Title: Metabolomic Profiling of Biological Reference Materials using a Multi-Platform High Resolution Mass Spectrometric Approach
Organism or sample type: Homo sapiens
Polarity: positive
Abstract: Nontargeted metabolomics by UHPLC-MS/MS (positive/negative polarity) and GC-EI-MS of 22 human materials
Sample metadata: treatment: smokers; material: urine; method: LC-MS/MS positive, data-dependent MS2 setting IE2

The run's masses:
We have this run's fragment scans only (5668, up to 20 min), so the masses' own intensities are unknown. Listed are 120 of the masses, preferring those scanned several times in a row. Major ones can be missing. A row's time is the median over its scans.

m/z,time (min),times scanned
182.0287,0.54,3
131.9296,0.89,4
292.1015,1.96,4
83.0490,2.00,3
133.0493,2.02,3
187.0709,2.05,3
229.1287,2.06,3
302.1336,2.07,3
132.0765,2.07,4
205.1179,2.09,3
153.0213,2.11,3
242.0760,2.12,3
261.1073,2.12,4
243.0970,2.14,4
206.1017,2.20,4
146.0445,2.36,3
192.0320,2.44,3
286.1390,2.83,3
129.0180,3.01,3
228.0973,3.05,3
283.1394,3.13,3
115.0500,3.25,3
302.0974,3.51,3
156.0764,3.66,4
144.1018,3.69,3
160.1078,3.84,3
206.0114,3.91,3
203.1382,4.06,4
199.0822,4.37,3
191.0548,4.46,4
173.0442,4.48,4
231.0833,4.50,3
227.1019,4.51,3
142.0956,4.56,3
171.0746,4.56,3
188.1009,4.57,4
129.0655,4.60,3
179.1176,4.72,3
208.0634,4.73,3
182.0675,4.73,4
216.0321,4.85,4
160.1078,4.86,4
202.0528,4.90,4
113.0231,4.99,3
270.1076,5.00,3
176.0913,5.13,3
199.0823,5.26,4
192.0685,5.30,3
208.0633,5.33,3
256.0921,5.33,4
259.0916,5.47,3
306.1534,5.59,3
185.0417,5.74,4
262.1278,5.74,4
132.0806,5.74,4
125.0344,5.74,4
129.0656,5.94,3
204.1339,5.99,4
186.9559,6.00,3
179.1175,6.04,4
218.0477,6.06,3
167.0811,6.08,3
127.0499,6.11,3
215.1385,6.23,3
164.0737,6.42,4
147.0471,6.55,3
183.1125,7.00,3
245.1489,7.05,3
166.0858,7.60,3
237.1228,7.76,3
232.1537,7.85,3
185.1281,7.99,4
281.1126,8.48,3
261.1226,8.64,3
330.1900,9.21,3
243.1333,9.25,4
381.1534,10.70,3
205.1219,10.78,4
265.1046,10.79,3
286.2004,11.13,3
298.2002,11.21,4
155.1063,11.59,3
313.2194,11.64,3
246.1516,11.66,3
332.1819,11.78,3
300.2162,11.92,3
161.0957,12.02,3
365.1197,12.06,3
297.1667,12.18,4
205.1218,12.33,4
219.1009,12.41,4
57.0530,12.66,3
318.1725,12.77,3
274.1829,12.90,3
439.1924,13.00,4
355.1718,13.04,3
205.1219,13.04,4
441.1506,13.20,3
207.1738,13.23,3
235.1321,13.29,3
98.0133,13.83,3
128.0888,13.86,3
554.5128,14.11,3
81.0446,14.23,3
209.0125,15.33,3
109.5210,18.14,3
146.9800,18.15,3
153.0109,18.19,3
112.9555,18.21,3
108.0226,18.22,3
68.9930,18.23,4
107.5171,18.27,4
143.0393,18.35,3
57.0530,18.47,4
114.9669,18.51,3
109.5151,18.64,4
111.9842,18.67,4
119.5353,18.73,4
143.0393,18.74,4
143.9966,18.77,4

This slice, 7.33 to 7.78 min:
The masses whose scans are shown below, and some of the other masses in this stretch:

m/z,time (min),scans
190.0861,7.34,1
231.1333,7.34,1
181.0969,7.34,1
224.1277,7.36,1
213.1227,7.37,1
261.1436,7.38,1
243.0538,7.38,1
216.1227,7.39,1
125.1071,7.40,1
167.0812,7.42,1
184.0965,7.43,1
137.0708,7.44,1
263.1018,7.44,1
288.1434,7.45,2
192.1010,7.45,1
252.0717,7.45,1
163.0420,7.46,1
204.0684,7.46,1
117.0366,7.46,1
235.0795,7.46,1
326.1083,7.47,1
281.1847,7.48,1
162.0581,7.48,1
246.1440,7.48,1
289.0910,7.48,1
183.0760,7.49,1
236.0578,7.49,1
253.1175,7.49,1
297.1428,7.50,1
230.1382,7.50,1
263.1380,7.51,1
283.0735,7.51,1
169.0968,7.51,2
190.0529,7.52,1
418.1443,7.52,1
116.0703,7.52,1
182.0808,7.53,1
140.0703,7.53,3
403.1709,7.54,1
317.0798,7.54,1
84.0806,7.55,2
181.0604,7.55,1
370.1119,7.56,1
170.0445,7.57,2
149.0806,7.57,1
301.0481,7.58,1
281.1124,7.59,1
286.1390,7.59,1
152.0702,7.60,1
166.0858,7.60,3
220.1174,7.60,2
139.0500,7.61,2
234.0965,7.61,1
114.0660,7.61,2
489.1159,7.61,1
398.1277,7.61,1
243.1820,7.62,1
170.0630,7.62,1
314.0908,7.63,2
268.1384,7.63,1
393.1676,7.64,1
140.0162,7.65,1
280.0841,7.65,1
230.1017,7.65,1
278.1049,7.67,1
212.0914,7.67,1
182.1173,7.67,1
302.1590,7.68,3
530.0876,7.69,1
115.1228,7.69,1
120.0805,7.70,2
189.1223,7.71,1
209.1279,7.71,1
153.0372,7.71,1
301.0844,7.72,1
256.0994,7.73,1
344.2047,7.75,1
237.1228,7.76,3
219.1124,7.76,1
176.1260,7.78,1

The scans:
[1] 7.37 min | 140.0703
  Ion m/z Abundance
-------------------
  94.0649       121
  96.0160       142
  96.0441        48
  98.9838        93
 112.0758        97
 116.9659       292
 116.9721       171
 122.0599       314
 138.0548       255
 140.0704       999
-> Ion formula C7H10NO2+; adduct and structure open.

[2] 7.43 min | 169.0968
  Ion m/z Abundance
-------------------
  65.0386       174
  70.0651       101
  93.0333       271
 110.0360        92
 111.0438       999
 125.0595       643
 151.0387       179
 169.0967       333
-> C8H13N2O2+; most likely C8H12N2O2 as [M+H]+. No structure assigned. Estimated probability 0.81.
Peaks: 169.0967 = C8H13N2O2+ (precursor) | 125.0595 = C7H9O2+ (CH4N2 lost) | 111.0438 = C6H7O2+ (C2H6N2 lost) | 93.0333 = C6H5O+ (C2H8N2O lost) | 70.0651 = C4H8N+ (C4H5NO2 lost) | 65.0386 = C5H5+

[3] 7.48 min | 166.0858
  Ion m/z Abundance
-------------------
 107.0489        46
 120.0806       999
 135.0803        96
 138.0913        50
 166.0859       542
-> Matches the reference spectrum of Phenylalanine. Formula C9H11NO2, ion [M+H]+, structure NC(Cc1ccccc1)C(=O)O.
Peaks: 166.0859 = C9H12NO2+ (precursor) | 120.0806 = C8H10N+ (CH2O2 lost) | 107.0489 = C7H7O+ (C2H5NO lost)

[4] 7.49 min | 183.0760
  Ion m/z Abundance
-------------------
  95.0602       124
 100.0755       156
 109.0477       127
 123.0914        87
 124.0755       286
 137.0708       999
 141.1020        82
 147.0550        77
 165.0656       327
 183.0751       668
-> C8H11N2O3+; most likely C8H10N2O3 as [M+H]+. No structure assigned. Estimated probability 0.91.
Peaks: 183.0751 = C8H11N2O3+ (precursor) | 165.0656 = C8H9N2O2+ (H2O lost) | 147.0550 = C8H7N2O+ (2 H2O lost) | 137.0708 = C7H9N2O+ (CH2O2 lost) | 124.0755 = C7H10NO+ (CHNO2 lost) | 100.0755 = C5H10NO+ (C3HNO2 lost) | 95.0602 = C5H7N2+ (C3H4O3 lost)

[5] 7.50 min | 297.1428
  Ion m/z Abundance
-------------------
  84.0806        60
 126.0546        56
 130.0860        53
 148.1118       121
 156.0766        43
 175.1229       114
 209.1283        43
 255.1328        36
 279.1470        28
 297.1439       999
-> Precursor loses C2H2O to 255.1328. Low-mass fragments fit 148.1118 C10H14N+, 130.0860 C6H12NO2+, 126.0546 C6H8NO2+, 84.0806 C5H10N+. Often a marker: 84.0806 (lysine or pipecolate immonium); isomers are possible.

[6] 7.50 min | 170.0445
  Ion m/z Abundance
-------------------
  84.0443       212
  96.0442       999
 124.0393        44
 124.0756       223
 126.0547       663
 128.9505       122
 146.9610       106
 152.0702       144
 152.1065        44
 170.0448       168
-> Ion formula C7H8NO4+; adduct and structure open. Estimated probability 1.00.
Peaks: 170.0448 = C7H8NO4+ (precursor) | 126.0547 = C6H8NO2+ (CO2 lost) | 124.0393 = C6H6NO2+ (CH2O2 lost) | 96.0442 = C5H6NO+ (C2H2O3 lost) | 84.0443 = C4H6NO+ (C3H2O3 lost)

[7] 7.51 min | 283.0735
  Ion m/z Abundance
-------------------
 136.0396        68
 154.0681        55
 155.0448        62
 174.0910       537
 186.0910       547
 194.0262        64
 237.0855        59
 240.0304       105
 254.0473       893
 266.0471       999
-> C12H15N2O4S+; most likely C12H14N2O4S as [M+H]+. No structure assigned. Estimated probability 0.95.
Candidates for C12H14N2O4S [M+H]+, with the chance of each: CC1NCCc2c1[nH]c1cc(OS(=O)(=O)O)ccc21 (in silico) (7%) | CC1NCCc2c1[nH]c1ccc(OS(=O)(=O)O)cc21 (in silico) (6%) | not listed (87%)
Peaks: 266.0471 = C12H12NO4S+ (NH3 lost) | 254.0473 = C11H12NO4S+ (CH3N lost) | 194.0262 = C9H8NO2S+ (C3H7NO2 lost) | 186.0910 = C12H12NO+ (H3NO3S lost) | 174.0910 = C11H12NO+ | 155.0448 = C6H7N2O3+ | 154.0681 = C8H12NS+ | 136.0396 = C7H6NO2+

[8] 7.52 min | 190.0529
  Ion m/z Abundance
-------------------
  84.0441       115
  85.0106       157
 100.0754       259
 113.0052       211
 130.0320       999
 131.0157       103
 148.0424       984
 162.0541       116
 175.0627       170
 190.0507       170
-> Ion formula C7H12NO3S+; adduct and structure open. May be an in-source fragment. Estimated probability 0.96.
Peaks: 190.0507 = C7H12NO3S+ (precursor) | 148.0424 = C5H10NO2S+ (C2H2O lost) | 131.0157 = C5H7O2S+ (C2H5NO lost) | 130.0320 = C5H8NOS+ (C2H4O2 lost) | 113.0052 = C5H5OS+ (C2H7NO2 lost) | 100.0754 = C5H10NO+ (C2H2O2S lost) | 85.0106 = C4H5S+ | 84.0441 = C4H6NO+

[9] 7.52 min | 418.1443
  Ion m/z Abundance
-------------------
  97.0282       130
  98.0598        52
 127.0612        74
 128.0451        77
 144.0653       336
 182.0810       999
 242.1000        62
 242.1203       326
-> Low-mass fragments fit 144.0653 C6H10NO3+, 98.0598 C5H8NO+, 97.0282 C5H5O2+.

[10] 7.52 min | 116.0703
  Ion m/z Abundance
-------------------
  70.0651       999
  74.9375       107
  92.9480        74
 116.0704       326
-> [M+H]+ of C5H9NO2: Proline, O=C(O)C1CCCN1. Estimated probability 0.97.
Candidates for C5H9NO2 [M+H]+, with the chance of each: Proline, O=C(O)C1CCCN1 (97%) | not listed (3%)
Peaks: 116.0704 = C5H10NO2+ (precursor) | 70.0651 = C4H8N+ pyrrolinium (proline/pyrrolidine immonium)

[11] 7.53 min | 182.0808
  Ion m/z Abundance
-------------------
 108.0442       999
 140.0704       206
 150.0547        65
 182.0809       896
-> Ion formula C9H12NO3+; adduct and structure open. Estimated probability 1.00.
Peaks: 182.0809 = C9H12NO3+ (precursor) | 150.0547 = C8H8NO2+ (CH4O lost) | 140.0704 = C7H10NO2+ (C2H2O lost) | 108.0442 = C6H6NO+ (C3H6O2 lost)

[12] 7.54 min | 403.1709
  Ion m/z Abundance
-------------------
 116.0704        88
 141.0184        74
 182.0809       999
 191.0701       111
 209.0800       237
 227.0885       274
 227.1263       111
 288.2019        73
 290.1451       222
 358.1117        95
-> Ranked ion formulas (unconfirmed): C18H31N2O4S2+, score 0.16. Low-mass fragments fit 141.0184 C6H5O4+, 116.0704 C5H10NO2+.

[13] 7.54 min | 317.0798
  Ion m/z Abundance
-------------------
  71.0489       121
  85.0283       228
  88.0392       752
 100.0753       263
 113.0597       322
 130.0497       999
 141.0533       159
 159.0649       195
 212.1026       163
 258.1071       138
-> Best ion formula, uncertain: C12H17N2O6S+. Estimated probability 0.58.
Peaks: 159.0649 = C7H11O4+ | 130.0497 = C5H8NO3+ | 113.0597 = C6H9O2+ | 100.0753 = C5H10NO+ | 88.0392 = C3H6NO2+ | 85.0283 = C4H5O2+ | 71.0489 = C4H7O+

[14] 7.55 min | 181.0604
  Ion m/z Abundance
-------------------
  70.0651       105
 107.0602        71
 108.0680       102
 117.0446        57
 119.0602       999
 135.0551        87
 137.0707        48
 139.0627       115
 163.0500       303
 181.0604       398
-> C8H9N2O3+; most likely C8H8N2O3 as [M+H]+. No structure assigned. Estimated probability 0.83.
Peaks: 181.0604 = C8H9N2O3+ (precursor) | 163.0500 = C8H7N2O2+ (H2O lost) | 139.0627 = C7H9NO2+• | 137.0707 = C7H9N2O+ (CO2 lost) | 135.0551 = C7H7N2O+ (CH2O2 lost) | 119.0602 = C7H7N2+ (CH2O3 lost) | 117.0446 = C7H5N2+ (CH2O2 + H2O lost) | 108.0680 = C6H8N2+• | 107.0602 = C6H7N2+ (C2H2O3 lost)

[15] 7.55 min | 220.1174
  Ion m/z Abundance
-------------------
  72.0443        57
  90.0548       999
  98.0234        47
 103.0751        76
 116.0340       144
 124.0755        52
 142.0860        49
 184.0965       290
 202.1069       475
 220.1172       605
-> [M+H]+, C9H17NO5, CC(C)(CO)C(O)C(=O)NCCC(=O)O, pantothenic acid [level 2].
Peaks: 220.1172 = C9H18NO5+ (precursor) | 202.1069 = C9H16NO4+ (H2O lost) | 184.0965 = C9H14NO3+ (2 H2O lost) | 142.0860 = C7H12NO2+ (C2H6O3 lost) | 124.0755 = C7H10NO+ | 116.0340 = C4H6NO3+ (*C(=O)NCCC(=O)O) | 103.0751 = C5H11O2+ (*C(O)C(C)(C)CO) | 98.0234 = C4H4NO2+ | 90.0548 = C3H8NO2+ | 72.0443 = C3H6NO+

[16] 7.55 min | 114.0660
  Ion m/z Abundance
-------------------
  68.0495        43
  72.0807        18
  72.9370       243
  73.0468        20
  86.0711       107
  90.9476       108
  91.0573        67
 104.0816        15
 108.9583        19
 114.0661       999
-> Best ion formula, uncertain: C4H8N3O+. This spectrum alone may not be enough to confirm it.

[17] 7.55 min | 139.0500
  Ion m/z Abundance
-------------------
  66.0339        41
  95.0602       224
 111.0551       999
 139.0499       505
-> C6H7N2O2+; most likely C6H6N2O2 as [M+H]+. No structure assigned. Estimated probability 0.99.
Candidates for C6H6N2O2 [M+H]+, with the chance of each: 5-methylpyrazine-2-carboxylic acid, Cc1cnc(C(=O)O)cn1 (13%) | not listed (87%)
Peaks: 139.0499 = C6H7N2O2+ (precursor) | 111.0551 = C5H7N2O+ (CO lost) | 95.0602 = C5H7N2+ (CO2 lost) | 66.0339 = C4H4N+ (C2H3NO2 lost)

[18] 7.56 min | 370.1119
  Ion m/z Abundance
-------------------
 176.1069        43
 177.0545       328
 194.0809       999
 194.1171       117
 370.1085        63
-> Best ion formula, uncertain: C16H20NO9+. Estimated probability 0.69.
Peaks: 370.1085 = C16H20NO9+ (precursor) | 194.1171 = C11H16NO2+ | 194.0809 = C10H12NO3+ | 177.0545 = C10H9O3+ | 176.1069 = C11H14NO+

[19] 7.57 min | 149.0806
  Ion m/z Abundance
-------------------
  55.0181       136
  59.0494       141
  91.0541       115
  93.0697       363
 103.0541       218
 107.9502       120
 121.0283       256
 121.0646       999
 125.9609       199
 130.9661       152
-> Best ion formula, uncertain: C6H13O4+.

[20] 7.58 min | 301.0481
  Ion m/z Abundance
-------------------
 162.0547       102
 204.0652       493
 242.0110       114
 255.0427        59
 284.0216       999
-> C11H13N2O6S+; most likely C11H12N2O6S as [M+H]+. No structure assigned. Estimated probability 0.99.
Candidates for C11H12N2O6S [M+H]+, with the chance of each: NC(Cc1c[nH]c2ccc(OS(=O)(=O)O)cc12)C(=O)O (in silico) (13%) | NC(Cc1c[nH]c2cc(OS(=O)(=O)O)ccc12)C(=O)O (in silico) (3%) | not listed (84%)
Peaks: 284.0216 = C11H10NO6S+ (NH3 lost) | 255.0427 = C10H11N2O4S+ (CH2O2 lost) | 242.0110 = C9H8NO5S+ (C2H5NO lost) | 204.0652 = C11H10NO3+ (H3NO3S lost) | 162.0547 = C9H8NO2+

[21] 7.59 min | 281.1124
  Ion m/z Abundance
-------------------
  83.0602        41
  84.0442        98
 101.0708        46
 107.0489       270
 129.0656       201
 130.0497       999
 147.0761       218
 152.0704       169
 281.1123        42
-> Level 3: related to the [M+H]+ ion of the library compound, NC(=O)CCC(NC(=O)CCc1ccccc1)C(=O)O, with +O -CH2 (+1.9793 Da). Ion C13H17N2O5+, neutral C13H16N2O5.
Peaks: 281.1123 = C13H17N2O5+ (precursor) | 152.0704 = C8H10NO2+ | 147.0761 = C5H11N2O3+ | 130.0497 = C5H8NO3+ | 129.0656 = C5H9N2O2+ | 107.0489 = C7H7O+ | 101.0708 = C4H9N2O+ | 84.0442 = C4H6NO+ | 83.0602 = C4H7N2+

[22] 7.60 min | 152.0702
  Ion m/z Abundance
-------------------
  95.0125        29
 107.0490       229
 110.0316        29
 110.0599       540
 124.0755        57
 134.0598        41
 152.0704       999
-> Ion formula C8H10NO2+; adduct and structure open. Estimated probability 1.00.
Peaks: 152.0704 = C8H10NO2+ (precursor) | 134.0598 = C8H8NO+ (H2O lost) | 124.0755 = C7H10NO+ (CO lost) | 110.0599 = C6H8NO+ (C2H2O lost) | 107.0490 = C7H7O+ (CH3NO lost) | 95.0125 = C5H3O2+ (C3H7N lost)

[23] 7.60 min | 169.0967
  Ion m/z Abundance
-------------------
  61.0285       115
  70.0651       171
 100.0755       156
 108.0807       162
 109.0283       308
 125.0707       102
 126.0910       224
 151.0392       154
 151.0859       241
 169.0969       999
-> Ion formula C8H13N2O2+; adduct and structure open. Estimated probability 1.00.
Peaks: 169.0969 = C8H13N2O2+ (precursor) | 151.0859 = C8H11N2O+ (H2O lost) | 126.0910 = C7H12NO+ (HNCO lost) | 125.0707 = C6H9N2O+ (C2H4O lost) | 109.0283 = C6H5O2+ (C2H8N2 lost) | 108.0807 = C7H10N+ (CH3NO2 lost) | 100.0755 = C5H10NO+ (C3H3NO lost) | 70.0651 = C4H8N+ (C4H5NO2 lost) | 61.0285 = C2H5O2+

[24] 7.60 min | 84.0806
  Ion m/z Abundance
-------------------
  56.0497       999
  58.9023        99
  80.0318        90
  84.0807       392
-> Ion formula C5H10N+; adduct and structure open. May be an in-source fragment. Estimated probability 1.00.
Peaks: 84.0807 = C5H10N+ (precursor) | 56.0497 = C3H6N+ (C2H4 lost)

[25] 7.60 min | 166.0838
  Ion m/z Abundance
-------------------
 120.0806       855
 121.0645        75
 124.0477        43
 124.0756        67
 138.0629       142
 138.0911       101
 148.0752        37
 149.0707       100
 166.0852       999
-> Low-mass fragments fit 124.0756 C7H10NO+.

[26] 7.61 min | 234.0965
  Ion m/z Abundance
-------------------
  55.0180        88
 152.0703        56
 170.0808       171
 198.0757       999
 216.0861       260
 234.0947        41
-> C9H16NO6+; most likely C9H15NO6 as [M+H]+. No structure assigned. Estimated probability 0.99.
Candidates for C9H15NO6 [M+H]+, with the chance of each: CC(C)(C(=O)O)C(O)C(=O)NCCC(=O)O (50%) | not listed (50%)
Peaks: 234.0947 = C9H16NO6+ (precursor) | 216.0861 = C9H14NO5+ (H2O lost) | 198.0757 = C9H12NO4+ (2 H2O lost) | 170.0808 = C8H12NO3+ (CH2O2 + H2O lost) | 152.0703 = C8H10NO2+ | 55.0180 = C3H3O+

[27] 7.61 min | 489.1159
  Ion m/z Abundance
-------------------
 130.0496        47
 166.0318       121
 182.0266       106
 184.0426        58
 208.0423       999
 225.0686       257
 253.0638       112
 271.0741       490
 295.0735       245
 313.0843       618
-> C19H25N2O11S+; most likely C19H24N2O11S as [M+H]+. No structure assigned. Estimated probability 0.97.
Candidates for C19H24N2O11S [M+H]+, with the chance of each: CC(=O)Nc1ccc(O)c(SCC(NC(C)=O)C(=O)OC2OC(C(=O)O)C(O)C(O)C2O)c1 (in silico) (14%) | CC(=O)Nc1ccc(OC2OC(C(=O)O)C(O)C(O)C2O)c(SCC(NC(C)=O)C(=O)O)c1 (in silico) (9%) | not listed (77%)
Peaks: 313.0843 = C13H17N2O5S+ | 295.0735 = C13H15N2O4S+ | 271.0741 = C11H15N2O4S+ | 208.0423 = C10H10NO2S+ | 184.0426 = C8H10NO2S+ | 182.0266 = C8H8NO2S+ | 166.0318 = C8H8NOS+ | 130.0496 = C5H8NO3+

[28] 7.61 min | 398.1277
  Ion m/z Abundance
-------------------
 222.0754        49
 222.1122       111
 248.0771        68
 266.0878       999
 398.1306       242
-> C15H20N5O8+; most likely C15H19N5O8 as [M+H]+. No structure assigned. Estimated probability 0.98. Class: Purine nucleosides.
Candidates for C15H19N5O8 [M+H]+, with the chance of each: O=C(O)CCC(Nc1ncnc2c1ncn2C1OC(CO)C(O)C1O)C(=O)O (in silico) (16%) | CC(C(=O)O)C(Nc1ncnc2c1ncn2C1OC(CO)C(O)C1O)C(=O)O (7%) | not listed (77%)
Peaks: 398.1306 = C15H20N5O8+ (precursor) | 266.0878 = C10H12N5O4+ | 222.1122 = C12H16NO3+ | 222.0754 = C11H12NO4+

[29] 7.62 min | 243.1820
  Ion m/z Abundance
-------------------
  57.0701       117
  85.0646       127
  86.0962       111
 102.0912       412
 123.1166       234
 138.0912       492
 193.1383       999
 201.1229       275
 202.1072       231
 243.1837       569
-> Low-mass fragments fit 138.0912 C8H12NO+, 123.1166 C9H15+, 102.0912 C5H12NO+, 86.0962 C5H12N+, 57.0701 C4H9+.

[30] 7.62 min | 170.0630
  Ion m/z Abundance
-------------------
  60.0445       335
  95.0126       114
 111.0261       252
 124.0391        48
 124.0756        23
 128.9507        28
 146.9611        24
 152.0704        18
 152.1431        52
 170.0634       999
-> C8H12NOS+; most likely C8H11NOS as [M+H]+. No structure assigned. Estimated probability 0.84.
Peaks: 170.0634 = C8H12NOS+ (precursor) | 124.0756 = C7H10NO+ (CH2S lost) | 111.0261 = C6H7S+ (C2H5NO lost) | 60.0445 = C2H6NO+

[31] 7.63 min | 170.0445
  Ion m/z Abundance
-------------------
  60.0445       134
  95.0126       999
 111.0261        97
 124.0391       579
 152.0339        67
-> Ion formula C7H8NO4+; adduct and structure open. Estimated probability 1.00.
Peaks: 152.0339 = C7H6NO3+ (H2O lost) | 124.0391 = C6H6NO2+ (CH2O2 lost) | 95.0126 = C5H3O2+ (C2H5NO2 lost)

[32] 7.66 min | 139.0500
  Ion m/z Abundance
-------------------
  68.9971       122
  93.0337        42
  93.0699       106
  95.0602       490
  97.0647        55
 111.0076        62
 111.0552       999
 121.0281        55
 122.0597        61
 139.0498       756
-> C6H7N2O2+; most likely C6H6N2O2 as [M+H]+. No structure assigned. Estimated probability 0.98. Class: Diazines.
Candidates for C6H6N2O2 [M+H]+, with the chance of each: 5-methylpyrazine-2-carboxylic acid, Cc1cnc(C(=O)O)cn1 (13%) | not listed (87%)
Peaks: 139.0498 = C6H7N2O2+ (precursor) | 111.0552 = C5H7N2O+ (CO lost) | 95.0602 = C5H7N2+ (CO2 lost) | 68.9971 = C3HO2+ (C3H6N2 lost)

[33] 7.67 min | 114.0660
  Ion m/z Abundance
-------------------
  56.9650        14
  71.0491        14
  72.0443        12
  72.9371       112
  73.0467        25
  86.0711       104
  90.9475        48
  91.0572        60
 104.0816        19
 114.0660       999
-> Best ion formula, uncertain: C4H8N3O+. This spectrum alone may not be enough to confirm it.

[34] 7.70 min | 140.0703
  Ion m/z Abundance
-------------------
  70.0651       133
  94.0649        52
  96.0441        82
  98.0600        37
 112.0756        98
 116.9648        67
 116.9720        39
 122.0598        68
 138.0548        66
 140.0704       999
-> Ion formula C7H10NO2+; adduct and structure open. Estimated probability 0.99.
Peaks: 140.0704 = C7H10NO2+ (precursor) | 122.0598 = C7H8NO+ (H2O lost) | 112.0756 = C6H10NO+ (CO lost) | 98.0600 = C5H8NO+ (C2H2O lost) | 96.0441 = C5H6NO+ (C2H4O lost) | 94.0649 = C6H8N+ (CH2O2 lost) | 70.0651 = C4H8N+ (C3H2O2 lost)

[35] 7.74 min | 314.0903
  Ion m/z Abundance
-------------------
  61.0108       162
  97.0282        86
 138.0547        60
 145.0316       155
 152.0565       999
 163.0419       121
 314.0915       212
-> [M+H]+ of C11H15N5O4S; best candidate, uncertain: CSCC1OC(n2cnc3c(=O)[nH]c(N)nc32)C(O)C1O. Estimated probability 0.50. Class: 5'-deoxyribonucleosides.
Candidates for C11H15N5O4S [M+H]+, with the chance of each: CSCC1OC(n2cnc3c(=O)[nH]c(N)nc32)C(O)C1O (50%) | CSCC1OC(n2c(=O)[nH]c3c(N)ncnc32)C(O)C1O (4%) | not listed (46%)
Peaks: 314.0915 = C11H16N5O4S+ (precursor) | 163.0419 = C6H11O3S+ | 152.0565 = C5H6N5O+ | 145.0316 = C6H9O2S+ | 138.0547 = C7H8NO2+ | 97.0282 = C5H5O2+ | 61.0108 = C2H5S+

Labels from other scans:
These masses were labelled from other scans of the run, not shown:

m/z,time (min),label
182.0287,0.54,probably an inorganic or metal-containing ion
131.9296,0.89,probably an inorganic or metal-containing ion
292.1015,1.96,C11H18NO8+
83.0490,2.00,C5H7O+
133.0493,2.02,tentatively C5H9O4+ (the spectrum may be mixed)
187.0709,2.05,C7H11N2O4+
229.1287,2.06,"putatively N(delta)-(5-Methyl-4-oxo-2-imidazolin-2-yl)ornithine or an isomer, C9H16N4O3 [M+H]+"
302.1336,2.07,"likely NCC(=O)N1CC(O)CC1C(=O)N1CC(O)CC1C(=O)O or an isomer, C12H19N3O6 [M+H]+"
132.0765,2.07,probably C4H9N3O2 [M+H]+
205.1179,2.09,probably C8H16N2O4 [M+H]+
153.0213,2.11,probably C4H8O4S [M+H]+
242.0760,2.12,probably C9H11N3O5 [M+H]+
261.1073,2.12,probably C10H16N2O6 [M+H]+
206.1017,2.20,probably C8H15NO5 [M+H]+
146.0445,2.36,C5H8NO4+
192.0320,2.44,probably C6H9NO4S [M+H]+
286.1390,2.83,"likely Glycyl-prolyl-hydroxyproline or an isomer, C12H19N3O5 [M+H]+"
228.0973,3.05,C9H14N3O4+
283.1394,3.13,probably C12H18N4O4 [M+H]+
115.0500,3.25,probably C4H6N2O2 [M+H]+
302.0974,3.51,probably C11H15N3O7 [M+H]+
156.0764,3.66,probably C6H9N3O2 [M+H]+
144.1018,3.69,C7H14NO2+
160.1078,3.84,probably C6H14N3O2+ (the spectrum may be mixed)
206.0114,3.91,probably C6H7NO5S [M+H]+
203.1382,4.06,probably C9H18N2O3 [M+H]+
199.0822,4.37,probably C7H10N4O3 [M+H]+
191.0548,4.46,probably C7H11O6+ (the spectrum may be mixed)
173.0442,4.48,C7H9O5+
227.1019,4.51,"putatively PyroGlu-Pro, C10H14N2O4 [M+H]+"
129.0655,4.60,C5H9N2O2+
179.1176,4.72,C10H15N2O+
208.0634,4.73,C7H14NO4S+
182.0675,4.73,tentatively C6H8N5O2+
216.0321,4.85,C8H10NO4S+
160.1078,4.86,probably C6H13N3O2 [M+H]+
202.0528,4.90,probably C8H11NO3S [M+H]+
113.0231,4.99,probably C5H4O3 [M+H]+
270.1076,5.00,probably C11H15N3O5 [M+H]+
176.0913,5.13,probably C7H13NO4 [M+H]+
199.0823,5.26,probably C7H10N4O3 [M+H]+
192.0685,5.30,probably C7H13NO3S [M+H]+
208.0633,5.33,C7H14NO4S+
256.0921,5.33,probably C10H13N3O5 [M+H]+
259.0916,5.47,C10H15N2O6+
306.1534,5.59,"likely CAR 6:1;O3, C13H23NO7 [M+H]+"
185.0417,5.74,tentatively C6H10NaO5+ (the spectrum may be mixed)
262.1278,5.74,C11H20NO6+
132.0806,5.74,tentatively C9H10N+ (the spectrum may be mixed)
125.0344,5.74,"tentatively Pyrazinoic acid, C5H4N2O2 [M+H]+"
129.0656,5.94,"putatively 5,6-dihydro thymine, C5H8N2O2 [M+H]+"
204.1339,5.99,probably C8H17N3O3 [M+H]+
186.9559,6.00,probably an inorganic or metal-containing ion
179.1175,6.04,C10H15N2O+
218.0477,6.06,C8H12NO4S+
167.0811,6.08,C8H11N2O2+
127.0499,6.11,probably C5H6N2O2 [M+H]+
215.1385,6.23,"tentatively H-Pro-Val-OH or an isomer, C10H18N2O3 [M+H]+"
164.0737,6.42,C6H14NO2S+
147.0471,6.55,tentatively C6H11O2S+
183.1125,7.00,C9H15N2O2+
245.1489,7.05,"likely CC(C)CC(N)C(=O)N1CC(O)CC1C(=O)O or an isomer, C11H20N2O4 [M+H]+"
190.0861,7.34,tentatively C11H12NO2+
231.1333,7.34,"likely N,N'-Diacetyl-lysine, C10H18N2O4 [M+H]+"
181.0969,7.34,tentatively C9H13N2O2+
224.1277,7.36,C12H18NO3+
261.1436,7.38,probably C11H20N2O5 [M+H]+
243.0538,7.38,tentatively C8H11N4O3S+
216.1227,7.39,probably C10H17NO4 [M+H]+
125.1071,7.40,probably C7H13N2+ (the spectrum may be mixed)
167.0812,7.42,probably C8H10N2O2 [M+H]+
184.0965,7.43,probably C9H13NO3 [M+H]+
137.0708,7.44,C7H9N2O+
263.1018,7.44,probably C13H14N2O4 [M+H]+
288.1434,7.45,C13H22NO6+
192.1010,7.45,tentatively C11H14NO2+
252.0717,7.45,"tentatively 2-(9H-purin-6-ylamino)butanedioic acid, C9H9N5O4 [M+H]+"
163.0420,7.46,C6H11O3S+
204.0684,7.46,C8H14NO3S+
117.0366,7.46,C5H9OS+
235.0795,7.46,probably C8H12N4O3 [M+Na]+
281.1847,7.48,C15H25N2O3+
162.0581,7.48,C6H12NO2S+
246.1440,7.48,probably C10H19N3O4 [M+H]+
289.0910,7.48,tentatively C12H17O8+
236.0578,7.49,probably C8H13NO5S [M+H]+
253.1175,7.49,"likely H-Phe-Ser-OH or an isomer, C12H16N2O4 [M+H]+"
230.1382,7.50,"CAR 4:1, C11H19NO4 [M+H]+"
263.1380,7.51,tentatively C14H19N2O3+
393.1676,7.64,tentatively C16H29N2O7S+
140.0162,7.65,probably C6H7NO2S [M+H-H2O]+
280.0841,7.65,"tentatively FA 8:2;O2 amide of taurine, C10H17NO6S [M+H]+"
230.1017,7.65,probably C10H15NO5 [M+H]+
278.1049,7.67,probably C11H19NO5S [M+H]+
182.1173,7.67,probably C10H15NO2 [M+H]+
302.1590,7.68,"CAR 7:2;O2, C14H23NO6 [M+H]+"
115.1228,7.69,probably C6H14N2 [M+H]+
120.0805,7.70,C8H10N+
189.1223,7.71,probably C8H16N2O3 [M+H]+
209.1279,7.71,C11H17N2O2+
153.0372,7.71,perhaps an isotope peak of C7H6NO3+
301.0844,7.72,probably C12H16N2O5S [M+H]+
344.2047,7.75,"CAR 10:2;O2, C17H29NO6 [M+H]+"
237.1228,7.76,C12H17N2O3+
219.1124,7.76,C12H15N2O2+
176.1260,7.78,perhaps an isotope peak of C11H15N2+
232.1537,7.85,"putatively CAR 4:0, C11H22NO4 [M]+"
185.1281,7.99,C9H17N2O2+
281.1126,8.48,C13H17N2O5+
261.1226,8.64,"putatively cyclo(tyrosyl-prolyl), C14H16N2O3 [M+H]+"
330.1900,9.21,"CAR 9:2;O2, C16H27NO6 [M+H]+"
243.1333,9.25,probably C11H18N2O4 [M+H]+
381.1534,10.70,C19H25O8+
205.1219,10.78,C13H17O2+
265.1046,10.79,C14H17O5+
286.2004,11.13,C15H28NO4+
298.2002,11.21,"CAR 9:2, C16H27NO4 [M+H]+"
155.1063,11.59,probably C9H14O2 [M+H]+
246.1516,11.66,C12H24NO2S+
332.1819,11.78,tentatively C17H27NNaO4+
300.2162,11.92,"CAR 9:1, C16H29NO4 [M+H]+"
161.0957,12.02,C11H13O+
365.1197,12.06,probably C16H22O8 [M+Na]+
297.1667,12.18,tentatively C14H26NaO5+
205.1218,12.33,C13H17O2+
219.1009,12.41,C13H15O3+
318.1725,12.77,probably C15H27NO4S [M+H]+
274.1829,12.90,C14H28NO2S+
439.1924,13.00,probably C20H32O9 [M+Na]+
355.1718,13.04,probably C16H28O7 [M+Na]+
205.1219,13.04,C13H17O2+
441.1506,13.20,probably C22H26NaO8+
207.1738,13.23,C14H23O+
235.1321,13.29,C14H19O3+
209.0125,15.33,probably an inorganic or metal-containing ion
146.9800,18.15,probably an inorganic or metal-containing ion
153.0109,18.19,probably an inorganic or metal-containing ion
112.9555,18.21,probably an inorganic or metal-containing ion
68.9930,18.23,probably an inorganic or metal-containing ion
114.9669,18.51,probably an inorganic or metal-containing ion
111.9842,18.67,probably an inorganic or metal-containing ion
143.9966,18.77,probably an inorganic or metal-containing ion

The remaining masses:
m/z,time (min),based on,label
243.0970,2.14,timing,probably [M+H-H2O]+ of the molecule that gives 261.1073 (C10H16N2O6)
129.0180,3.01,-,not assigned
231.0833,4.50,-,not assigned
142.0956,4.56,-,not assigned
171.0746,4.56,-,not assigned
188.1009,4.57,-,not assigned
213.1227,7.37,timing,"probably [M+H-H2O]+ of the molecule that gives 231.1333 (likely N,N'-Diacetyl-lysine)"
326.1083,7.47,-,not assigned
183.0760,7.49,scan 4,probably C8H10N2O3 [M+H]+
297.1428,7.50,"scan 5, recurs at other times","not assigned (perhaps background, or a peak's tail)"
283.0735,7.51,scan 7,probably C12H14N2O4S [M+H]+
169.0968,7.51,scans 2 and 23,probably C8H12N2O2 [M+H]+
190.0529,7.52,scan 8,C7H12NO3S+
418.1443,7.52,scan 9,not assigned
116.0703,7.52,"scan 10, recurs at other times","Proline, C5H9NO2 [M+H]+ (perhaps background, or a peak's tail)"
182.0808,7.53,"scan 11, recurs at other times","C9H12NO3+ (perhaps background, or a peak's tail)"
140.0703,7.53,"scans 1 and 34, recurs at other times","probably C7H10NO2+ (perhaps background, or a peak's tail)"
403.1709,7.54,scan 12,not assigned
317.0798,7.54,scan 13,tentatively C12H17N2O6S+
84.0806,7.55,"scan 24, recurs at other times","C5H10N+ (perhaps background, or a peak's tail)"
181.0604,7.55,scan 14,probably C8H8N2O3 [M+H]+
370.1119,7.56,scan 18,tentatively C16H20NO9+
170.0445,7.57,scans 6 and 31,C7H8NO4+
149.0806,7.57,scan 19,tentatively C6H13O4+
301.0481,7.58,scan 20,probably C11H12N2O6S [M+H]+
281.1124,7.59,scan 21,probably C13H16N2O5 [M+H]+
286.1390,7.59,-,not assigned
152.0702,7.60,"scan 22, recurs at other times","C8H10NO2+ (perhaps background, or a peak's tail)"
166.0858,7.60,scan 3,"putatively Phenylalanine, C9H11NO2 [M+H]+"
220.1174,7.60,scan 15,"putatively pantothenic acid, C9H17NO5 [M+H]+"
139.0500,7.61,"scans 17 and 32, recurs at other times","probably C6H6N2O2 [M+H]+ (perhaps background, or a peak's tail)"
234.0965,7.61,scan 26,probably C9H15NO6 [M+H]+
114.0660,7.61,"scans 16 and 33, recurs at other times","tentatively C4H8N3O+ (perhaps background, or a peak's tail)"
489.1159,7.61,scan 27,probably C19H24N2O11S [M+H]+
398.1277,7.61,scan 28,probably C15H19N5O8 [M+H]+
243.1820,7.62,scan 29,not assigned
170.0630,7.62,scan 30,probably C8H11NOS [M+H]+
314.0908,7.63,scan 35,"tentatively CSCC1OC(n2cnc3c(=O)[nH]c(N)nc32)C(O)C1O, C11H15N5O4S [M+H]+"
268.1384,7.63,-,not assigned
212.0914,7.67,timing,probably [M+H-H2O]+ of the molecule that gives 230.1017 (C10H15NO5)
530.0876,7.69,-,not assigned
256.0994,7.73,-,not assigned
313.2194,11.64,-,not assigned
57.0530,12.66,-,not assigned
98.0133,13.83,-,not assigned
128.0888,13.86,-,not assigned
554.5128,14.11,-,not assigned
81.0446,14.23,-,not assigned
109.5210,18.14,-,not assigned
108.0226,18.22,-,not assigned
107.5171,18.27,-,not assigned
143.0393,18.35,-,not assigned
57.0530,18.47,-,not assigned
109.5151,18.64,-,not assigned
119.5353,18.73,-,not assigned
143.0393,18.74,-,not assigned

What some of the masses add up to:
- At 2.12 min, 2 masses probably come from one molecule, C10H16N2O6: 261.1073 [M+H]+ and 243.0970 [M+H-H2O]+.
- At 7.34 min, 2 masses probably come from one molecule, likely N,N'-Diacetyl-lysine (C10H18N2O4): 231.1333 [M+H]+ and 213.1227 [M+H-H2O]+.
- At 7.65 min, 2 masses probably come from one molecule, C10H15NO5: 230.1017 [M+H]+ and 212.0914 [M+H-H2O]+.